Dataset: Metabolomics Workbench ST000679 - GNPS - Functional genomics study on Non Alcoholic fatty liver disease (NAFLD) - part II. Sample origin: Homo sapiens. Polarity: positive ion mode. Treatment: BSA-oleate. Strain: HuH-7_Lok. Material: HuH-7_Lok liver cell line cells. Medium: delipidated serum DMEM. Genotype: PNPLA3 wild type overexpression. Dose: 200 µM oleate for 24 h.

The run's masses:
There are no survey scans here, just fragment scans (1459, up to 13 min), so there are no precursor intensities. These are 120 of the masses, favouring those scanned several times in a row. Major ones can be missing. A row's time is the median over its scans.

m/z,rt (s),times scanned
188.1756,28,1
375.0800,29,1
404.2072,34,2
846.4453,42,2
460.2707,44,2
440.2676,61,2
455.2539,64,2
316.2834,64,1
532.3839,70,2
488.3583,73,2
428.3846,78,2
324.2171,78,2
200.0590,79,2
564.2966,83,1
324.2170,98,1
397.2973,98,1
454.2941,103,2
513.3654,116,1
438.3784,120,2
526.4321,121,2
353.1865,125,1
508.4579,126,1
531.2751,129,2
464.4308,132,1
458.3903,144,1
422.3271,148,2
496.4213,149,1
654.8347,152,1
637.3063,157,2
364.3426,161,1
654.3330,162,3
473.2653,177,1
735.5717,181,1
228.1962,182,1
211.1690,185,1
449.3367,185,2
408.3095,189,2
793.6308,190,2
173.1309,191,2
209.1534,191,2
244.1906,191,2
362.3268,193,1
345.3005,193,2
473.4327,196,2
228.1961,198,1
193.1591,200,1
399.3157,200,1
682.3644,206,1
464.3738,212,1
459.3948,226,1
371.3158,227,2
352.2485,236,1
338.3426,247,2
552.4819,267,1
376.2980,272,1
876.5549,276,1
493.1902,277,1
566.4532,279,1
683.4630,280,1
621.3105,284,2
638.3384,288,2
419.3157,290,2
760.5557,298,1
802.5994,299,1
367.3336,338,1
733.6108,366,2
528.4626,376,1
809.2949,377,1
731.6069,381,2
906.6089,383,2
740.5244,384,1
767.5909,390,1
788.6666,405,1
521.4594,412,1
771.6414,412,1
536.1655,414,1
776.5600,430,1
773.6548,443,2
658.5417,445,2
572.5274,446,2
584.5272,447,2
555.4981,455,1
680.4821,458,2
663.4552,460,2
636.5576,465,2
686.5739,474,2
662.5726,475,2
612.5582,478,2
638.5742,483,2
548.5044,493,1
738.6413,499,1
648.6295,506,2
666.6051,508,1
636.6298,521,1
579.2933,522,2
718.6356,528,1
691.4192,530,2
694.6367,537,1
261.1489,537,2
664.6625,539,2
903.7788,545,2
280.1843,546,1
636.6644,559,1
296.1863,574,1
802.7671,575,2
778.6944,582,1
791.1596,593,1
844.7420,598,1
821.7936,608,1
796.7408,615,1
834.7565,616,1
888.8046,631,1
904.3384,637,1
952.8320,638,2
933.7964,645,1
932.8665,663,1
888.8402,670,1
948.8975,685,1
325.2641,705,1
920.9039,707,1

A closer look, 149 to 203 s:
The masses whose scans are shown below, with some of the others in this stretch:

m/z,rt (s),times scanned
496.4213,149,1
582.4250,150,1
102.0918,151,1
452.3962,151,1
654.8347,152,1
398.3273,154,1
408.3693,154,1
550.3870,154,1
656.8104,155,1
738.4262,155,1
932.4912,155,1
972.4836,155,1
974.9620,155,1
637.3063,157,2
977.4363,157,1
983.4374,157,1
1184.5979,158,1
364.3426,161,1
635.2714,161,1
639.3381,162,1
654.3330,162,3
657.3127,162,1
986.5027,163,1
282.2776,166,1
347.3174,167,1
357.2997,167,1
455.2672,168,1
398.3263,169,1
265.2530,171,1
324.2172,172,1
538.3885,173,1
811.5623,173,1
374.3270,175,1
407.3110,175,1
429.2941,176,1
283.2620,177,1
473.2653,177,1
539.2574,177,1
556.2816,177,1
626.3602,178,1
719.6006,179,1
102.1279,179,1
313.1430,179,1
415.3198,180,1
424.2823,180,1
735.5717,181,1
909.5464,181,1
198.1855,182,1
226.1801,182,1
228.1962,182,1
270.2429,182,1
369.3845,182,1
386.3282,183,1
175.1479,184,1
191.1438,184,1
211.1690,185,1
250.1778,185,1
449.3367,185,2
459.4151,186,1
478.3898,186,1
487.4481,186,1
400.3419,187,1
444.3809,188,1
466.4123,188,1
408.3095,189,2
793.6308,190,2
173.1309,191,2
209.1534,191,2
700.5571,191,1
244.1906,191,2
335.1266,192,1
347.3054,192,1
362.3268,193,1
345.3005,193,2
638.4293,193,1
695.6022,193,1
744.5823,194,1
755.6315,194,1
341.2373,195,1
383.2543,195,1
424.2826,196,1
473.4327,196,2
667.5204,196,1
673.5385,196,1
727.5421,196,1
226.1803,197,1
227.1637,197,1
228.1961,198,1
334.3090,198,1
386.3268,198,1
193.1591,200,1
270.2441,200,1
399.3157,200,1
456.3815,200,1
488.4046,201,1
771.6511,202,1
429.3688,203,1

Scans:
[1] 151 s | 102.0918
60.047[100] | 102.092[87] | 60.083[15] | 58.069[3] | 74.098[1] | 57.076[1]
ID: Best ion formula, uncertain: C5H12NO+.

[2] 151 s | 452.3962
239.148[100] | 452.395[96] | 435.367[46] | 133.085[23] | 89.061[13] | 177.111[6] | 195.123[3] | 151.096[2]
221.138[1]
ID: Likely formula C24H50O6 ([M+NH4]+, ion C24H54NO6+). Estimated probability 0.98. Class: Organooxygen compounds.
Candidates for C24H50O6 [M+NH4]+, with the chance of each: CCCCCCCCCCCCCCOCCOCCOCCOCCOCCO: 0.43; CCCCCCCCCCCCC(C)OCCOCCOCCOCCOCCO (in silico): 0.05; none of these: 0.52
Peaks: 452.395: C24H54NO6+ (precursor); 435.367: C24H51O6+ (NH3 lost); 239.148: C10H23O6+

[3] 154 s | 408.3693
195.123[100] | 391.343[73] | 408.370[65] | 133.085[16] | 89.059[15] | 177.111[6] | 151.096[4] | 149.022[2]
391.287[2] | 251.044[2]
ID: [M+NH4]+ of C22H46O5; a weak lead is 2-[2-[2-(2-tetradecoxyethoxy)ethoxy]ethoxy]ethanol, CCCCCCCCCCCCCCOCCOCCOCCOCCO or something close to it. Estimated probability 0.51. Class: Organooxygen compounds.
Peaks: 408.370: C22H50NO5+ (precursor); 391.343: C22H47O5+ (NH3 lost); 195.123: C8H19O5+

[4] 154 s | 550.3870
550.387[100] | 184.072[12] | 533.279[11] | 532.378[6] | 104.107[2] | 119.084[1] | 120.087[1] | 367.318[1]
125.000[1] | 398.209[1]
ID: LPC 20:1, C28H56NO7P, [M+H]+; lysophosphatidylcholine by its class-specific fragments.
Peaks: 550.387: C28H57NO7P+ (precursor); 532.378: C28H55NO6P+ (H2O lost); 125.000: C2H6O4P+; 104.107: C5H14NO+

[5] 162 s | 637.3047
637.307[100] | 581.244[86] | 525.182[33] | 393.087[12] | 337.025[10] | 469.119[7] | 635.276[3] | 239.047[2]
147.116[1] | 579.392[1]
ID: Best ion formula, uncertain: C33H51O8P2+. Another ion of the same compound would help confirm this. Estimated probability 0.65.
Peaks: 637.307: C33H51O8P2+ (precursor); 581.244: C29H43O8P2+ (C4H8 lost); 525.182: C25H35O8P2+ (C8H16 lost); 469.119: C21H27O8P2+ (C12H24 lost); 393.087: C15H23O8P2+

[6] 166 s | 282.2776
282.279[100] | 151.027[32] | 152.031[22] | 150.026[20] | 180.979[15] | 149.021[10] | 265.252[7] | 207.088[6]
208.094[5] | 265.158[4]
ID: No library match. No formula scored well.

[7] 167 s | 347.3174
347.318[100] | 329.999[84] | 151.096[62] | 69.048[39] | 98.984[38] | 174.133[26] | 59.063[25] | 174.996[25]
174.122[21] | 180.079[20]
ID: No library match. No formula scored well.

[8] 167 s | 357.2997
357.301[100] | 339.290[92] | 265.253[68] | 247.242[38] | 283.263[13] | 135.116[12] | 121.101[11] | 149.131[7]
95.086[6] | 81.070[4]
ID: MG 18:1, C21H40O4, [M+H]+ (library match). Belongs to monoacylglycerol.
Peaks: 357.301: C21H41O4+ (precursor); 339.290: C21H39O3+ (H2O lost); 283.263: C18H35O2+ (C3H6O2 lost); 265.253: C18H33O+ (C3H8O3 lost); 247.242: C18H31+; 135.116: C10H15+; 121.101: C9H13+; 95.086: C7H11+; 81.070: C6H9+

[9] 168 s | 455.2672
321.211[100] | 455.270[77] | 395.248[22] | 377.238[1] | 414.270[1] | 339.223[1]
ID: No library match. Candidate ion formulas, none certain: C21H45O6P2+ 0.13.

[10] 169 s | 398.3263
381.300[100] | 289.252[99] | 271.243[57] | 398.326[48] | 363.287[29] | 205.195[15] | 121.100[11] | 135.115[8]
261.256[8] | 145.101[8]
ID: Likely formula C23H40O4 ([M+NH4]+, ion C23H44NO4+). Estimated probability 0.99.
Peaks: 398.326: C23H44NO4+ (precursor); 381.300: C23H41O4+ (NH3 lost); 363.287: C23H39O3+ (H2O + NH3 lost); 289.252: C20H33O+; 271.243: C20H31+; 205.195: C15H25+ (C8H19NO4 lost); 145.101: C11H13+

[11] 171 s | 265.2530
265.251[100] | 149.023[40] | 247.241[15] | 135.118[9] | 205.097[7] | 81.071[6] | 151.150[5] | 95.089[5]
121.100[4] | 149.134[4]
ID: Best ion formula, uncertain: C18H33O+. Possibly formed in the source.

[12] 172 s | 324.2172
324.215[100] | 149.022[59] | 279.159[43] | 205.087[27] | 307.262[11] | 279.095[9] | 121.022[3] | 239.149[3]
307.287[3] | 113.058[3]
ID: Best ion formula, uncertain: C18H30NO4+. A better scan would help confirm this.

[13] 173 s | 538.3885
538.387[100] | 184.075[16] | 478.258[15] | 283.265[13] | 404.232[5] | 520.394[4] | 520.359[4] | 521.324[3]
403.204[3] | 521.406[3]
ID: Lipid: LPC 19:0 (C27H56NO7P, [M+H]+).
Peaks: 538.387: C27H57NO7P+ (precursor); 283.265: C18H35O2+

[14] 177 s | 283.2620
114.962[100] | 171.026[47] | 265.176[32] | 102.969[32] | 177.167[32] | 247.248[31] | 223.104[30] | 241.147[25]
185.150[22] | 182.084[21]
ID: Best ion formula, uncertain: C18H35O2+. A better scan would help confirm this.

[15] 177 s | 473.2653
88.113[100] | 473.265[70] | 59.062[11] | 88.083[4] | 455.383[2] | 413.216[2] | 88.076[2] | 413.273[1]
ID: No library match. Candidate ion formulas, none certain: C26H37N2O6+ 0.12. Fragments with one fitting formula: 88.113 C5H14N+.

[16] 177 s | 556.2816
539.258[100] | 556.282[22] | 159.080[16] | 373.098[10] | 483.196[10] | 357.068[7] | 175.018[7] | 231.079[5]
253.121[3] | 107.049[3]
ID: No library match. No formula scored well.

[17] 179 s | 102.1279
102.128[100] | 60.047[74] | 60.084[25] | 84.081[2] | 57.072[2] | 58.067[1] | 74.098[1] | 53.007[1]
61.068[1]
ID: Best ion formula, uncertain: C6H16N+.

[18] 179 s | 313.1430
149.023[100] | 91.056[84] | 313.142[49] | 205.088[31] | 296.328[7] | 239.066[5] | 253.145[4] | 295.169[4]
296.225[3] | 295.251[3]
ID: Best ion formula, uncertain: C19H21O4+. A better scan would help confirm this.

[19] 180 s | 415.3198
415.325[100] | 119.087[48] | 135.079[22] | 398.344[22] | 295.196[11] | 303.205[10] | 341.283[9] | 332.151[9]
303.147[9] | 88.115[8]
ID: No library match. No formula scored well.

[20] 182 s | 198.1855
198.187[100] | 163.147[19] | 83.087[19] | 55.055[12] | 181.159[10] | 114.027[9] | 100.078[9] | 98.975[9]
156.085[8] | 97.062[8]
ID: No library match. No formula scored well. Precursor loses NH3 to 181.159, H2O + NH3 to 163.147. Fragments with one fitting formula: 55.055 C4H7+.

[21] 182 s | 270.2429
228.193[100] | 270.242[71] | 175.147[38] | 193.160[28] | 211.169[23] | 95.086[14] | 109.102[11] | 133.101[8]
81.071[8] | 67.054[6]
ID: The ion is C16H32NO2+.

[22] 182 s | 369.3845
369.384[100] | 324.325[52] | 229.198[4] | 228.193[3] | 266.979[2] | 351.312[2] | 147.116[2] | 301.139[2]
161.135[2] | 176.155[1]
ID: Likely formula C23H48N2O ([M+H]+, ion C23H49N2O+). A better scan would help confirm this. Estimated probability 0.70.
Candidates for C23H48N2O [M+H]+, with the chance of each: Stearamidopropyl dimethylamine, CCCCCCCCCCCCCCCCCC(=O)NCCCN(C)C: 0.37; N-[4-(dimethylamino)butyl]heptadecanamide, CCCCCCCCCCCCCCCCC(=O)NCCCCN(C)C: 0.06; N-[3-(dimethylamino)propyl]-16-methylheptadecanamide, CC(C)CCCCCCCCCCCCCCC(=O)NCCCN(C)C: 0.04; none of these: 0.53
Peaks: 369.384: C23H49N2O+ (precursor); 324.325: C21H42NO+ (C2H7N lost)

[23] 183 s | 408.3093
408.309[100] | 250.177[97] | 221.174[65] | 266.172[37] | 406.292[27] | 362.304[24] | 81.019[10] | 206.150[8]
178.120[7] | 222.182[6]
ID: Best ion formula, uncertain: C24H42NO4+. A better scan would help confirm this.

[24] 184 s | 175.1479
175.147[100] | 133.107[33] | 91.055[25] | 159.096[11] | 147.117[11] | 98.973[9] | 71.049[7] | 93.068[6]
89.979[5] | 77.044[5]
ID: The ion is C13H19+. Possibly formed in the source.

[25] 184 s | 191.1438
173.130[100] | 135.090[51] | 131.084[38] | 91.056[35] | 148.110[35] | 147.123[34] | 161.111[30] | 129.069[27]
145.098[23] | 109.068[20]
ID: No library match. No formula scored well.

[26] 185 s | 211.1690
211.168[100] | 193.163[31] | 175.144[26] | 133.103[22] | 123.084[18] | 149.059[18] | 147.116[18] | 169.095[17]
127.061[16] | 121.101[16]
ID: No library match. No formula scored well. Fragments with one fitting formula: 121.101 C9H13+.

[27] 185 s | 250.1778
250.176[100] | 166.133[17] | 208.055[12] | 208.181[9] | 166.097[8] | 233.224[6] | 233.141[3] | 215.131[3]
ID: [M+Na]+ of C13H25NO2; a weak lead is 13-aminotridec-8-enoic acid, NCCCCC=CCCCCCCC(=O)O or something close to it. Another ion of the same compound would help confirm this. Estimated probability 0.60.

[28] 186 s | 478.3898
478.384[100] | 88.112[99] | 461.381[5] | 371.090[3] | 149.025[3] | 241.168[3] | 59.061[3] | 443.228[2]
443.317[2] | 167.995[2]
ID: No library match. Candidate ion formulas, none certain: C29H52NO4+ 0.41. Fragments with one fitting formula: 88.112 C5H14N+.

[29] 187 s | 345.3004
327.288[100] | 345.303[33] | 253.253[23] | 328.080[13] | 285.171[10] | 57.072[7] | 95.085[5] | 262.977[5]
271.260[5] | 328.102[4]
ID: Tentatively the lipid MG 17:0 (C20H40O4, [M+H]+). A better scan would help confirm this. Estimated probability 0.58.
Peaks: 345.303: C20H41O4+ (precursor); 327.288: C20H39O3+ (H2O lost); 253.253: C17H33O+ (C3H8O3 lost); 95.085: C7H11+

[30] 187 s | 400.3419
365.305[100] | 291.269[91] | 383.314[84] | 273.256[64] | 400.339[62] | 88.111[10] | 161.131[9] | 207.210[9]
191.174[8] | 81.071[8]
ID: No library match. Candidate ion formulas, none certain: C23H46NO4+ 0.86. If C23H46NO4+: peaks explained: 383.314 C23H43O4+, 365.305 C23H41O3+, 291.269 C20H35O+, 273.256 C20H33+, 207.210 C15H27+, 81.071 C6H9+. Precursor loses NH3 to 383.314, H2O + NH3 to 365.305.

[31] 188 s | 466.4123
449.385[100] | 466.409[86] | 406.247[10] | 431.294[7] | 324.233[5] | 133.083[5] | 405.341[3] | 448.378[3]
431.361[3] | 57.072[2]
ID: [M+NH4]+ of C25H52O6; a weak lead is CCCCCCCCCCCCCCCOCCOCCOCCOCCOCCO or something close to it. Estimated probability 0.50. Class: Organooxygen compounds.
Peaks: 466.409: C25H56NO6+ (precursor); 449.385: C25H53O6+ (NH3 lost)

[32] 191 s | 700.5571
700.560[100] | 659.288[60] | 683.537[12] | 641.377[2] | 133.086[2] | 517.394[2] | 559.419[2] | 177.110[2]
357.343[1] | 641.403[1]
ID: Best ion formula, uncertain: C36H78NO11+.

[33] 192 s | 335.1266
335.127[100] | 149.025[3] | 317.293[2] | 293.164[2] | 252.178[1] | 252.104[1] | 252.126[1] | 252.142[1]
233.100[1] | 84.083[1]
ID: Best ion formula, uncertain: C19H20NaO4+. A better scan would help confirm this.

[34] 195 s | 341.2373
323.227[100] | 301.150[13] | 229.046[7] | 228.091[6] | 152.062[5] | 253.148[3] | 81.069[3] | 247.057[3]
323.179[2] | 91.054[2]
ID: Reads as calcium adduct ion (CaC18H37O3+). Estimated probability 0.53.

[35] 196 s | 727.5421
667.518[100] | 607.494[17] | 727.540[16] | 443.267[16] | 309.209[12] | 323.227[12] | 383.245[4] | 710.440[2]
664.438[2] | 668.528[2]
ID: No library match. Candidate ion formulas, none certain: C38H81O8P2+ 0.34; C40H76N2O7P+ 0.14. Precursor loses C2H4O2 to 667.518.

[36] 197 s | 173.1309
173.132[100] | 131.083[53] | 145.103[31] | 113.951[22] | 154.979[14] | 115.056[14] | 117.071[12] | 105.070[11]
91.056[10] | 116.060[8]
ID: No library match. No formula scored well. Precursor loses C3H6 to 131.083. Fragments with one fitting formula: 105.070 C8H9+.

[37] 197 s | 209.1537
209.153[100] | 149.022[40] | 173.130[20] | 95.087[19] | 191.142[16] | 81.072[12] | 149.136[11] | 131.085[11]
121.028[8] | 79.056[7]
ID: The ion is C13H21O2+. Another ion of the same compound would help confirm this.

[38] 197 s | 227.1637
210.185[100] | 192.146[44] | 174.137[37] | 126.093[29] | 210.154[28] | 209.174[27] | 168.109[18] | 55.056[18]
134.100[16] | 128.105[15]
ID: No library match. No formula scored well.

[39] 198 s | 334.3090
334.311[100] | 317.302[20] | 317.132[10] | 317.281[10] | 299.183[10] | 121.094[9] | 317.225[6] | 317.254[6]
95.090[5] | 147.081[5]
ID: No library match. No formula scored well. Precursor loses NH3 to 317.281.

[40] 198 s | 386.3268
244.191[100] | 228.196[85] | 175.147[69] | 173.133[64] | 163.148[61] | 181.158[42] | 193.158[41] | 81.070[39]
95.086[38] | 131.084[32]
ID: Best ion formula, uncertain: C22H44NO4+. Another ion of the same compound would help confirm this. Estimated probability 0.85.
Peaks: 244.191: C13H26NO3+ (C9H18O lost); 228.196: C13H26NO2+ (C9H18O2 lost); 193.158: C13H21O+; 175.147: C13H19+; 173.133: C13H17+; 163.148: C12H19+; 95.086: C7H11+; 81.070: C6H9+

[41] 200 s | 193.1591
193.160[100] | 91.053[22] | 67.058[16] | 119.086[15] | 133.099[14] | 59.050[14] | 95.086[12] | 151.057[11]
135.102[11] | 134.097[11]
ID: Best ion formula, uncertain: C13H21O+.

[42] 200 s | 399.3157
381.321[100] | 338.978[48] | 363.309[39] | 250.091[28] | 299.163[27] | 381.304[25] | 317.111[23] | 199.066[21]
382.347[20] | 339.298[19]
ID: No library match. No formula scored well. Precursor loses H2O to 381.304.

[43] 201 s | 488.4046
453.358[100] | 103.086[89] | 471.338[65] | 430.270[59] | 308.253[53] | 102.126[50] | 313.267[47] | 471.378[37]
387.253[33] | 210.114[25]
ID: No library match. No formula scored well. Precursor loses NH3 to 471.378. Fragments with one fitting formula: 103.086 C4H11N2O+.

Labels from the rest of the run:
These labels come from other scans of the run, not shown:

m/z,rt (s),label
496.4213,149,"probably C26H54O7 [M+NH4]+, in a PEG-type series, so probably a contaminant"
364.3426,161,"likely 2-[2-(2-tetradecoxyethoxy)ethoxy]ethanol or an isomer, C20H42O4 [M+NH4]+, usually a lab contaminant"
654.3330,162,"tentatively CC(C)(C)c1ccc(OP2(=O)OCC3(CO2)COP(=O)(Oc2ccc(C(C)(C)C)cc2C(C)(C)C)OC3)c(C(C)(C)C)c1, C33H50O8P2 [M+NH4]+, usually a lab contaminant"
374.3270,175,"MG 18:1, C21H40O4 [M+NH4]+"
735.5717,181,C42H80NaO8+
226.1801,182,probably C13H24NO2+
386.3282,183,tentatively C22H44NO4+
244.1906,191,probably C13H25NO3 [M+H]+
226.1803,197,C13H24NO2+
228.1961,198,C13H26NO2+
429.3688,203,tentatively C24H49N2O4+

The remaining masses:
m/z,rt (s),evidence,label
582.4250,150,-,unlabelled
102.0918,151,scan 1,tentatively C5H12NO+
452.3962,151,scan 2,"probably C24H50O6 [M+NH4]+, in a PEG-type series, so probably a contaminant"
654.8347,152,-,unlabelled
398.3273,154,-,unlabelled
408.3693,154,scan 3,"tentatively 2-[2-[2-(2-tetradecoxyethoxy)ethoxy]ethoxy]ethanol or an isomer, C22H46O5 [M+NH4]+, usually a lab contaminant"
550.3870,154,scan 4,"LPC 20:1, C28H56NO7P [M+H]+"
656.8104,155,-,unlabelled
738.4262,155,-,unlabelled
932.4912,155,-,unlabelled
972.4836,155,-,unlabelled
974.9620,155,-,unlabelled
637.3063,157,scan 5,tentatively C33H51O8P2+
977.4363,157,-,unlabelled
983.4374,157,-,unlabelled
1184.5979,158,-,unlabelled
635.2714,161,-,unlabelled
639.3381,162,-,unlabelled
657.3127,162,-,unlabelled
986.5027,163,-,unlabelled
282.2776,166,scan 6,unlabelled
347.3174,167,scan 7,unlabelled
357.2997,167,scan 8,"putatively MG 18:1, C21H40O4 [M+H]+"
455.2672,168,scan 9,unlabelled
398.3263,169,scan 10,probably C23H40O4 [M+NH4]+
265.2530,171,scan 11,tentatively C18H33O+
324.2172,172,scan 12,tentatively C18H30NO4+
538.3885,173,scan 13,"LPC 19:0, C27H56NO7P [M+H]+"
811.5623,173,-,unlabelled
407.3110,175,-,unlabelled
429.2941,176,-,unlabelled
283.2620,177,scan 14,tentatively C18H35O2+
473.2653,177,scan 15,unlabelled
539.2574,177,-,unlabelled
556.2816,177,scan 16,unlabelled
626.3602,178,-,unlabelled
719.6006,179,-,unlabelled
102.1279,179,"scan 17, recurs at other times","tentatively C6H16N+ (perhaps background, or a peak's tail)"
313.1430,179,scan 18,tentatively C19H21O4+
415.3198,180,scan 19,unlabelled
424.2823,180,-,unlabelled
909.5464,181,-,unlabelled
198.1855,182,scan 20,unlabelled
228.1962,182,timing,probably [M+H]+ of the molecule that gives 250.1778 (tentatively 13-aminotridec-8-enoic acid or an isomer)
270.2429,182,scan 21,probably C16H32NO2+
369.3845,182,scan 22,probably C23H48N2O [M+H]+
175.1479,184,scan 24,probably C13H19+
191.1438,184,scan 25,unlabelled
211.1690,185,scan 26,unlabelled
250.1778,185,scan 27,"tentatively 13-aminotridec-8-enoic acid or an isomer, C13H25NO2 [M+Na]+"
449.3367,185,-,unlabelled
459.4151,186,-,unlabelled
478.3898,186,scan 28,unlabelled
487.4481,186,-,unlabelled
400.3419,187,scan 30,unlabelled
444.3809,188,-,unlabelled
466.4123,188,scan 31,"tentatively CCCCCCCCCCCCCCCOCCOCCOCCOCCOCCO or an isomer, C25H52O6 [M+NH4]+, usually a lab contaminant"
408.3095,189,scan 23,tentatively C24H42NO4+
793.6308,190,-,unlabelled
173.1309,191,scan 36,unlabelled
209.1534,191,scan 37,probably C13H21O2+
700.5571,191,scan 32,tentatively C36H78NO11+
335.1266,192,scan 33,tentatively C19H20NaO4+
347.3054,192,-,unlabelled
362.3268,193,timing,probably [M+NH4]+ of the molecule that gives 345.3005 (tentatively MG 17:0)
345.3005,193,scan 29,"tentatively MG 17:0, C20H40O4 [M+H]+"
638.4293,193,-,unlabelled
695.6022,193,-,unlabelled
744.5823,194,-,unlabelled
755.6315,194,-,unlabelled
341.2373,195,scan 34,probably a calcium adduct ion
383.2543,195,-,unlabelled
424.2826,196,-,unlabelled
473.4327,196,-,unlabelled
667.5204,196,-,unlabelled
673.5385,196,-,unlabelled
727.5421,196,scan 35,unlabelled
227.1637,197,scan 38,unlabelled
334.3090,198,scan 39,unlabelled
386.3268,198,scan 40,tentatively C22H44NO4+
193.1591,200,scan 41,tentatively C13H21O+
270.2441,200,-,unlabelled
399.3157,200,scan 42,unlabelled
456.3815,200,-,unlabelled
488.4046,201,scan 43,unlabelled
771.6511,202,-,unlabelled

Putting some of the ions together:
- At 185 s, 2 masses probably come from one molecule, tentatively 13-aminotridec-8-enoic acid or an isomer (C13H25NO2): 250.1778 [M+Na]+ and 228.1962 [M+H]+.
- At 193 s, 2 masses probably come from one molecule, tentatively MG 17:0 (C20H40O4): 345.3005 [M+H]+ and 362.3268 [M+NH4]+.